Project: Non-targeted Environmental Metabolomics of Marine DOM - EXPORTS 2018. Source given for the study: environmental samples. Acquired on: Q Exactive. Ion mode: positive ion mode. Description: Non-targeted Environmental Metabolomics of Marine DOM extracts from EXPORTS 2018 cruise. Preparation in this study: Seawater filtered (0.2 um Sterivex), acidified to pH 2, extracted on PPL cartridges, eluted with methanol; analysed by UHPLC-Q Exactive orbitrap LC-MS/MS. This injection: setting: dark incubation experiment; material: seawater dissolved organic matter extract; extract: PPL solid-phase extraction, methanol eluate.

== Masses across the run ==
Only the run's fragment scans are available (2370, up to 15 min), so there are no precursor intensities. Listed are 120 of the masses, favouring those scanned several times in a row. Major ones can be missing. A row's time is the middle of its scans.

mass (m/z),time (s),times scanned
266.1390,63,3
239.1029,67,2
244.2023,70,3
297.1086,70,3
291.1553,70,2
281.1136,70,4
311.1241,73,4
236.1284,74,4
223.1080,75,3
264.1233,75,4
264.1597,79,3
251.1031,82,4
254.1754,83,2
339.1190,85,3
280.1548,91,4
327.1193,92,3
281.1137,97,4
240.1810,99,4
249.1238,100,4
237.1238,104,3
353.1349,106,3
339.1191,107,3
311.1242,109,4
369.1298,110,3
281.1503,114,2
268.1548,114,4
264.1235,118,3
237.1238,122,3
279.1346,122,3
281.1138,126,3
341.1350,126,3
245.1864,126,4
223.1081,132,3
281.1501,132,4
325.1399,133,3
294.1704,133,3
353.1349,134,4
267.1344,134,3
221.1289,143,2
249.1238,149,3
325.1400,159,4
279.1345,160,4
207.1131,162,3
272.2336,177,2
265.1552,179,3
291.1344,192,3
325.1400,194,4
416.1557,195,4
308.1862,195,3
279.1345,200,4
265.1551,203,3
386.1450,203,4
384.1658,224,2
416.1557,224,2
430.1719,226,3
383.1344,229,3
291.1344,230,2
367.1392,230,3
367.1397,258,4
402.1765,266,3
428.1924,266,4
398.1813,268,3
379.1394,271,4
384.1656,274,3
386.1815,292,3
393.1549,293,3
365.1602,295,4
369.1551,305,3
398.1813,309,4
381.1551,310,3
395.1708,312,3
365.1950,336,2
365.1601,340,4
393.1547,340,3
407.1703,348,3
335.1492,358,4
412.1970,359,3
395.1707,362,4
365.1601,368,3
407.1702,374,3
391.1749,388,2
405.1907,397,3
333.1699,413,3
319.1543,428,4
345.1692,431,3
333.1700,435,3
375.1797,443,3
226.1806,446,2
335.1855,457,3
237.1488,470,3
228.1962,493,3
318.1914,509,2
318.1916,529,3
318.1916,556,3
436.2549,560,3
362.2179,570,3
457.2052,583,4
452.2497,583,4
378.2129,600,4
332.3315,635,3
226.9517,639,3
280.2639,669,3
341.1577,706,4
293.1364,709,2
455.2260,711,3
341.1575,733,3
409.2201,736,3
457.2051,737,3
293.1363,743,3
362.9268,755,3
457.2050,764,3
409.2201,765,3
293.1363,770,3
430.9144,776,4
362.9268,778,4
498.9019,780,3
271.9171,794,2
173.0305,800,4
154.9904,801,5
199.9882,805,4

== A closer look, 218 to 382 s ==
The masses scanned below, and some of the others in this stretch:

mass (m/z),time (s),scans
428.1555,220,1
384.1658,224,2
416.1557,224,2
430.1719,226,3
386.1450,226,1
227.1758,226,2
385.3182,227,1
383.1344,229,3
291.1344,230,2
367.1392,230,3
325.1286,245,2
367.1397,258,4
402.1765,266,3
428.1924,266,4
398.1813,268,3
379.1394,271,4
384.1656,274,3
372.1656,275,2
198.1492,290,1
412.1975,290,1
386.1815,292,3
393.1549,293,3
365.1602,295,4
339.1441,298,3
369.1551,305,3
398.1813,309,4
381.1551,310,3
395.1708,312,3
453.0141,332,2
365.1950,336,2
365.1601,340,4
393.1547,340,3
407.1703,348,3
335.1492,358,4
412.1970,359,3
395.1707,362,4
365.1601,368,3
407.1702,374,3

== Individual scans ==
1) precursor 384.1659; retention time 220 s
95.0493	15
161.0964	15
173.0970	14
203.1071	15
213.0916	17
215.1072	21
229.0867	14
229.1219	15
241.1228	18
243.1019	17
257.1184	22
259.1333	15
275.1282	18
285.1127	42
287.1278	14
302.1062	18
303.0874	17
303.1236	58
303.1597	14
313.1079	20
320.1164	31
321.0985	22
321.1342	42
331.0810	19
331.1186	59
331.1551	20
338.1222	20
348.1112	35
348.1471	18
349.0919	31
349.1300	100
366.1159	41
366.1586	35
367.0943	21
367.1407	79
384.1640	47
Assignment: Ion C18H26NO8+, likely [M+NH4]+ of C18H22O8; structure open.

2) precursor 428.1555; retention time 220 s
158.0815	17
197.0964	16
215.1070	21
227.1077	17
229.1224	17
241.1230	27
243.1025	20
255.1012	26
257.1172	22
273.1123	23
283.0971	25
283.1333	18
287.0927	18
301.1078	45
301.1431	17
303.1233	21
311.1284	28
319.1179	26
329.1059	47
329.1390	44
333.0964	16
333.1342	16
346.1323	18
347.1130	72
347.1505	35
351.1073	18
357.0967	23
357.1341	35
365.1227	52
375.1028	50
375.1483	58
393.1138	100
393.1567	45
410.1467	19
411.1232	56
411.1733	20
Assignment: Ion C19H26NO10+, likely [M+NH4]+ of C19H22O10; structure open. Estimated probability 0.88.
Fragment ions: 158.0815: C7H12NO3+; 197.0964: C14H13O+; 215.1070: C14H15O2+; 227.1077: C15H15O2+; 229.1224: C15H17O2+; 241.1230: C16H17O2+; 243.1025: C15H15O3+; 255.1012: C16H15O3+; 257.1172: C16H17O3+; 273.1123: C16H17O4+; 283.0971: C17H15O4+; 283.1333: C18H19O3+; 287.0927: C16H15O5+; 301.1078: C17H17O5+; 301.1431: C18H21O4+; 303.1233: C17H19O5+; 319.1179: C17H19O6+; 333.0964: C17H17O7+; 333.1342: C18H21O6+ (loss of CH5NO4); 347.1130: C18H19O7+; 351.1073: C17H19O8+ (loss of C2H7NO2); 357.0967: C19H17O7+; 365.1227: C18H21O8+ (loss of CH5NO2)

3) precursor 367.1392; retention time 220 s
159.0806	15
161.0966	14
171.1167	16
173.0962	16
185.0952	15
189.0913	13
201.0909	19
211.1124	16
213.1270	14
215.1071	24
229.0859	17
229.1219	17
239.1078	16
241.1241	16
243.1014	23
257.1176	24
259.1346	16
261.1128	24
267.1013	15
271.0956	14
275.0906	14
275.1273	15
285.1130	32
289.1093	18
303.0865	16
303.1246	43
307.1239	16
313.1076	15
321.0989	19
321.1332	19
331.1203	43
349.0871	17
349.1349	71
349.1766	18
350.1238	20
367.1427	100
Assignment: Losses from the precursor: CH2O2 to 321.1332, 3 H2O to 313.1076. By mass alone: 171.1167 C13H15+.

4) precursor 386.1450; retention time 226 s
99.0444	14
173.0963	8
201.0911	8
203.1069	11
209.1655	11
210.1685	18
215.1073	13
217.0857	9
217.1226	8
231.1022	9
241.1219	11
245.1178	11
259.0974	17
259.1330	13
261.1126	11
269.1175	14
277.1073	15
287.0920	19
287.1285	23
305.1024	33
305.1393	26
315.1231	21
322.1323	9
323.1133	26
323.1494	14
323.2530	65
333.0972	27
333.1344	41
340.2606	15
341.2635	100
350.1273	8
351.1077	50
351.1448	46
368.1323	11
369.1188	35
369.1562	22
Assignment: Ion C17H24NO9+, likely [M+NH4]+ of C17H20O9; structure open.

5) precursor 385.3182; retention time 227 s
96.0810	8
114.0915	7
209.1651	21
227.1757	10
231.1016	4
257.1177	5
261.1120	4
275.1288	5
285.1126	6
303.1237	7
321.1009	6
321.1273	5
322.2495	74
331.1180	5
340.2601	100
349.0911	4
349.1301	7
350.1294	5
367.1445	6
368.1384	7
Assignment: Losses from the precursor: C2H7N to 340.2601. By mass alone: 114.0915 C6H12NO+, 96.0810 C6H10N+. Tentative formulas, best first: C20H41N4O3+ 0.14.

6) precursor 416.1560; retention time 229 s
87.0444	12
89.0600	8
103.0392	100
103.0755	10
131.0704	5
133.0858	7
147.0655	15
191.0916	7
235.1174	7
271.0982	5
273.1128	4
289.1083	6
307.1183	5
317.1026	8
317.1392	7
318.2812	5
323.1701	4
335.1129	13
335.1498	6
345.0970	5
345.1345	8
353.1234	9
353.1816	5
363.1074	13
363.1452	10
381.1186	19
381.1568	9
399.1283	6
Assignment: Ion C18H26NO10+, likely [M+NH4]+ of C18H22O10; structure open. Estimated probability 0.87.
Fragment ions: 87.0444: C4H7O2+; 89.0600: C4H9O2+; 103.0392: C4H7O3+; 103.0755: C5H11O2+; 131.0704: C6H11O3+; 133.0858: C6H13O3+; 147.0655: C6H11O4+; 191.0916: C8H15O5+; 235.1174: C10H19O6+; 273.1128: C16H17O4+; 289.1083: C16H17O5+; 307.1183: C16H19O6+; 317.1026: C17H17O6+; 335.1129: C17H19O7+; 345.0970: C18H17O7+; 353.1234: C17H21O8+ (loss of CH5NO2); 363.1074: C18H19O8+ (loss of 2 H2O + NH3); 381.1186: C18H21O9+ (loss of H2O + NH3); 399.1283: C18H23O10+ (loss of NH3)

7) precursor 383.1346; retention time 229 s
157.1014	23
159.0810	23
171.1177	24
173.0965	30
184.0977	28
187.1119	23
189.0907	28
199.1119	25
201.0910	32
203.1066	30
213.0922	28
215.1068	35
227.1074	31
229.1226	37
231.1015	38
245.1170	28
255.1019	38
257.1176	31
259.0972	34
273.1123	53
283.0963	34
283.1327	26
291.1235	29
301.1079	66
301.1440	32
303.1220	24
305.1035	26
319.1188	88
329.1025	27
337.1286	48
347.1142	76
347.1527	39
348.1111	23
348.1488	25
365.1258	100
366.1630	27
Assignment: Losses from the precursor: 2 H2O to 347.1142, CH2O2 to 337.1286, 3 H2O to 329.1025, CH2O2 + H2O to 319.1188. By mass alone: 157.1014 C12H13+.

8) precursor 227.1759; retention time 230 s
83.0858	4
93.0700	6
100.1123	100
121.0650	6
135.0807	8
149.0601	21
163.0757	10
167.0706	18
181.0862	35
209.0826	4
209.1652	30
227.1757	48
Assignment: Ion C12H23N2O2+, likely [M+H]+ of C12H22N2O2; structure open. Estimated probability 0.72.
Fragment ions: 83.0858: C6H11+; 93.0700: C7H9+; 100.1123: C6H14N+; 121.0650: C8H9O+; 135.0807: C9H11O+; 209.1652: C12H21N2O+ (loss of H2O); 227.1757: C12H23N2O2+ precursor

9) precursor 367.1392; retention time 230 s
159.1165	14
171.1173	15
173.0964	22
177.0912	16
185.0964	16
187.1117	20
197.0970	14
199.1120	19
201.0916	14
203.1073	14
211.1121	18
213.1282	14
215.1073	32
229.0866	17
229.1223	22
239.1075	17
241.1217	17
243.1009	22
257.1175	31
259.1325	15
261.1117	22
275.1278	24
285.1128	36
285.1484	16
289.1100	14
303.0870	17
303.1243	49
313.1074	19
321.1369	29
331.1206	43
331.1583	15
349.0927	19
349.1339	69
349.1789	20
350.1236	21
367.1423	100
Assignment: Losses from the precursor: 3 H2O to 313.1074. By mass alone: 171.1173 C13H15+.

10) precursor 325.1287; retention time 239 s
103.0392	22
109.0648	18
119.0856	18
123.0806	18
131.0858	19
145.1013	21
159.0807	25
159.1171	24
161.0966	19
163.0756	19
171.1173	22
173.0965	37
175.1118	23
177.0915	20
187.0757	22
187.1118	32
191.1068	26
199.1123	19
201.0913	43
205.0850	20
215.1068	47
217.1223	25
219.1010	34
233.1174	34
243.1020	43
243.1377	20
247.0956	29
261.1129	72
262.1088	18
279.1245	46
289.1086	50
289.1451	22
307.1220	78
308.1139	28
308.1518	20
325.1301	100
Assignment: Ion C16H21O7+, likely [M+H]+ of C16H20O7; structure open. Estimated probability 0.83.
Fragment ions: 103.0392: C4H7O3+; 109.0648: C7H9O+; 119.0856: C9H11+; 131.0858: C10H11+; 145.1013: C11H13+; 159.0807: C11H11O+; 159.1171: C12H15+; 161.0966: C11H13O+; 163.0756: C10H11O2+; 171.1173: C13H15+; 173.0965: C12H13O+; 175.1118: C12H15O+; 177.0915: C11H13O2+; 187.0757: C12H11O2+; 187.1118: C13H15O+; 191.1068: C12H15O2+; 199.1123: C14H15O+; 201.0913: C13H13O2+; 215.1068: C14H15O2+; 217.1223: C14H17O2+; 219.1010: C13H15O3+; 233.1174: C14H17O3+ (loss of C2H4O4); 243.1020: C15H15O3+; 261.1129: C15H17O4+ (loss of CH2O2 + H2O); 325.1301: C16H21O7+ precursor

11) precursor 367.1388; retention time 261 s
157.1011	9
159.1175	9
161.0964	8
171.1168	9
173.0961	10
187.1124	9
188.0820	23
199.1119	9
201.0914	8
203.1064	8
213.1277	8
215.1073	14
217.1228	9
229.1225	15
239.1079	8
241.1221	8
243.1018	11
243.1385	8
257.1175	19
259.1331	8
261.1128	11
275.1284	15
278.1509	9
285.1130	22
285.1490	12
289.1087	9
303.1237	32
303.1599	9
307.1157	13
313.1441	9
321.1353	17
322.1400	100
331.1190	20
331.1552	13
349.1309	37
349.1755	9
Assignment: Losses from the precursor: CH2O2 + H2O to 303.1237. By mass alone: 171.1168 C13H15+, 159.1175 C12H15+, 157.1011 C12H13+.

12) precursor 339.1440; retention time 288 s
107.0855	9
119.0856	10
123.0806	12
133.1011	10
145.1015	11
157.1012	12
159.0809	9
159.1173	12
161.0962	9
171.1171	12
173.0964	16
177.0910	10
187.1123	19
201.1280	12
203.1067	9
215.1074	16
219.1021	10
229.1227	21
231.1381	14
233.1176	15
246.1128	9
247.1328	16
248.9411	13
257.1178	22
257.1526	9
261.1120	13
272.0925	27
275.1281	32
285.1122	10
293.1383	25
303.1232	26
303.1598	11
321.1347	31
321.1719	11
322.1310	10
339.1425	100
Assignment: Ion C17H23O7+, likely [M+H]+ of C17H22O7; structure open. Estimated probability 0.94.
Fragment ions: 107.0855: C8H11+; 119.0856: C9H11+; 133.1011: C10H13+; 145.1015: C11H13+; 157.1012: C12H13+; 159.0809: C11H11O+; 159.1173: C12H15+; 161.0962: C11H13O+; 171.1171: C13H15+; 173.0964: C12H13O+; 177.0910: C11H13O2+; 187.1123: C13H15O+; 201.1280: C14H17O+; 203.1067: C13H15O2+; 215.1074: C14H15O2+; 219.1021: C13H15O3+; 229.1227: C15H17O2+; 231.1381: C15H19O2+; 233.1176: C14H17O3+; 247.1328: C15H19O3+ (loss of C2H4O4); 257.1178: C16H17O3+; 261.1120: C15H17O4+ (loss of C2H6O3); 275.1281: C16H19O4+ (loss of CH2O2 + H2O); 285.1122: C17H17O4+ (loss of 3 H2O); 293.1383: C16H21O5+ (loss of CH2O2); 303.1232: C17H19O5+ (loss of 2 H2O); 321.1347: C17H21O6+ (loss of H2O); 339.1425: C17H23O7+ precursor

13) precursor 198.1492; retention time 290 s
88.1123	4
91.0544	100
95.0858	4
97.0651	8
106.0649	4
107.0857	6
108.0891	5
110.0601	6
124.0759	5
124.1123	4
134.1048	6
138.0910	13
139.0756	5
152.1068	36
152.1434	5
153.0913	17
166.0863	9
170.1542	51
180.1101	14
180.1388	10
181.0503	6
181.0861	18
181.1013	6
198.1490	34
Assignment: The ion is C11H20NO2+. Estimated probability 0.98.
Fragment ions: 88.1123: C5H14N+; 91.0544: C7H7+; 95.0858: C7H11+; 97.0651: C6H9O+; 106.0649: C7H8N+; 107.0857: C8H11+ (loss of C3H9NO2); 110.0601: C6H8NO+ (loss of C5H12O); 124.0759: C7H10NO+ (loss of C4H10O); 124.1123: C8H14N+ (loss of C3H6O2); 138.0910: C8H12NO+ (loss of C3H8O); 139.0756: C8H11O2+ (loss of C3H9N); 152.1068: C9H14NO+ (loss of C2H6O); 152.1434: C10H18N+ (loss of CH2O2); 153.0913: C9H13O2+ (loss of C2H7N); 170.1542: C10H20NO+ (loss of CO); 180.1388: C11H18NO+ (loss of H2O); 198.1490: C11H20NO2+ precursor

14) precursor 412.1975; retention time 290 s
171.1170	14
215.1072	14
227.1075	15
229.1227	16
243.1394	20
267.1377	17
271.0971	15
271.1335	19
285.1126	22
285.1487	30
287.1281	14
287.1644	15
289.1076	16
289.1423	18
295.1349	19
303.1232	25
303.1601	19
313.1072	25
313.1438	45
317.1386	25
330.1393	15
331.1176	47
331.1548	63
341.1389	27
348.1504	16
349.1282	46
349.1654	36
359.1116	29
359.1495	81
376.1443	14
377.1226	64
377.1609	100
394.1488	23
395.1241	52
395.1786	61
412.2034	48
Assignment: Ion C20H30NO8+, likely [M+NH4]+ of C20H26O8; structure open. Estimated probability 0.96.
Fragment ions: 171.1170: C13H15+; 215.1072: C14H15O2+; 229.1227: C15H17O2+; 267.1377: C18H19O2+; 271.1335: C17H19O3+; 285.1126: C17H17O4+; 285.1487: C18H21O3+; 287.1281: C17H19O4+; 287.1644: C18H23O3+; 303.1232: C17H19O5+; 303.1601: C18H23O4+; 313.1072: C18H17O5+; 313.1438: C19H21O4+; 317.1386: C18H21O5+; 331.1176: C18H19O6+; 331.1548: C19H23O5+; 341.1389: C20H21O5+; 349.1282: C18H21O7+; 349.1654: C19H25O6+ (loss of CH5NO2); 359.1495: C20H23O6+ (loss of 2 H2O + NH3); 377.1609: C20H25O7+ (loss of H2O + NH3)

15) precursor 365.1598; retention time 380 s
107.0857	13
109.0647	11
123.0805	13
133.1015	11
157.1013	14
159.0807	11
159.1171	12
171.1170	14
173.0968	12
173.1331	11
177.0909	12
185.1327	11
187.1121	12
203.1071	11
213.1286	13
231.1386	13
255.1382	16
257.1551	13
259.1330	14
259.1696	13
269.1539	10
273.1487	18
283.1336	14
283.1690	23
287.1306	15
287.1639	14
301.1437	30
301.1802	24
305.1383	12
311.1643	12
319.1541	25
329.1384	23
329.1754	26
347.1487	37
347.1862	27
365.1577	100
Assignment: Losses from the precursor: H2O to 347.1487, 2 H2O to 329.1384, CH2O2 to 319.1541, CH2O2 + H2O to 301.1437. By mass alone: 173.1331 C13H17+, 171.1170 C13H15+, 159.1171 C12H15+, 157.1013 C12H13+, 133.1015 C10H13+, 109.0647 C7H9O+, 107.0857 C8H11+.

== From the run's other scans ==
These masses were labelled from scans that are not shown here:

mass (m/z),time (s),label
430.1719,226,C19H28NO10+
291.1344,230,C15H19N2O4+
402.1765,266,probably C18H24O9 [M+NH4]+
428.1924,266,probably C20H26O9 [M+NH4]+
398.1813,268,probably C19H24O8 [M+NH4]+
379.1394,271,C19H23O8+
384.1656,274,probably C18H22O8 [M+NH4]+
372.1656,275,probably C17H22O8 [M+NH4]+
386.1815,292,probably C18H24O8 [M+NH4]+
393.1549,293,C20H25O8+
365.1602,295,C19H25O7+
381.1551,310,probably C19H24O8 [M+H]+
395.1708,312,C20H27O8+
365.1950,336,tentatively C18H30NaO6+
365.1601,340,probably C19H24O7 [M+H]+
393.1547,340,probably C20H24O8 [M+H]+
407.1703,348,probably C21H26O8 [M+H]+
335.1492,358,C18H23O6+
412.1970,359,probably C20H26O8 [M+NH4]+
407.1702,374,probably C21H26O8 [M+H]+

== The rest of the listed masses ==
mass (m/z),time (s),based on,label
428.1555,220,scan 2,probably C19H22O10 [M+NH4]+
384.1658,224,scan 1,probably C18H22O8 [M+NH4]+
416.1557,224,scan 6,probably C18H22O10 [M+NH4]+
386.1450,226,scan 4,probably C17H20O9 [M+NH4]+
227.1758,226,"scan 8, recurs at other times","probably C12H22N2O2 [M+H]+ (perhaps background, or a peak's tail)"
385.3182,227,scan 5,unassigned
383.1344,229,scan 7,unassigned
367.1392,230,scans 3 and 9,unassigned
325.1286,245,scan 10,probably C16H20O7 [M+H]+
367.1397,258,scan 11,unassigned
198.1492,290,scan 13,C11H20NO2+
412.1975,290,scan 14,probably C20H26O8 [M+NH4]+
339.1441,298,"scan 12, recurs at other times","probably C17H22O7 [M+H]+ (perhaps background, or a peak's tail)"
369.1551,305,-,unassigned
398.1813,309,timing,probably [M+NH4]+ of the molecule that gives 381.1551 (C19H24O8)
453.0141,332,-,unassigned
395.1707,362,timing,probably [M+H]+ of the molecule that gives 412.1970 (C20H26O8)
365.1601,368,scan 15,unassigned

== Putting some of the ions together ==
- At 310 s, 2 masses probably come from one molecule, C19H24O8: 381.1551 [M+H]+ and 398.1813 [M+NH4]+.
- At 359 s, 2 masses probably come from one molecule, C20H26O8: 412.1970 [M+NH4]+ and 395.1707 [M+H]+.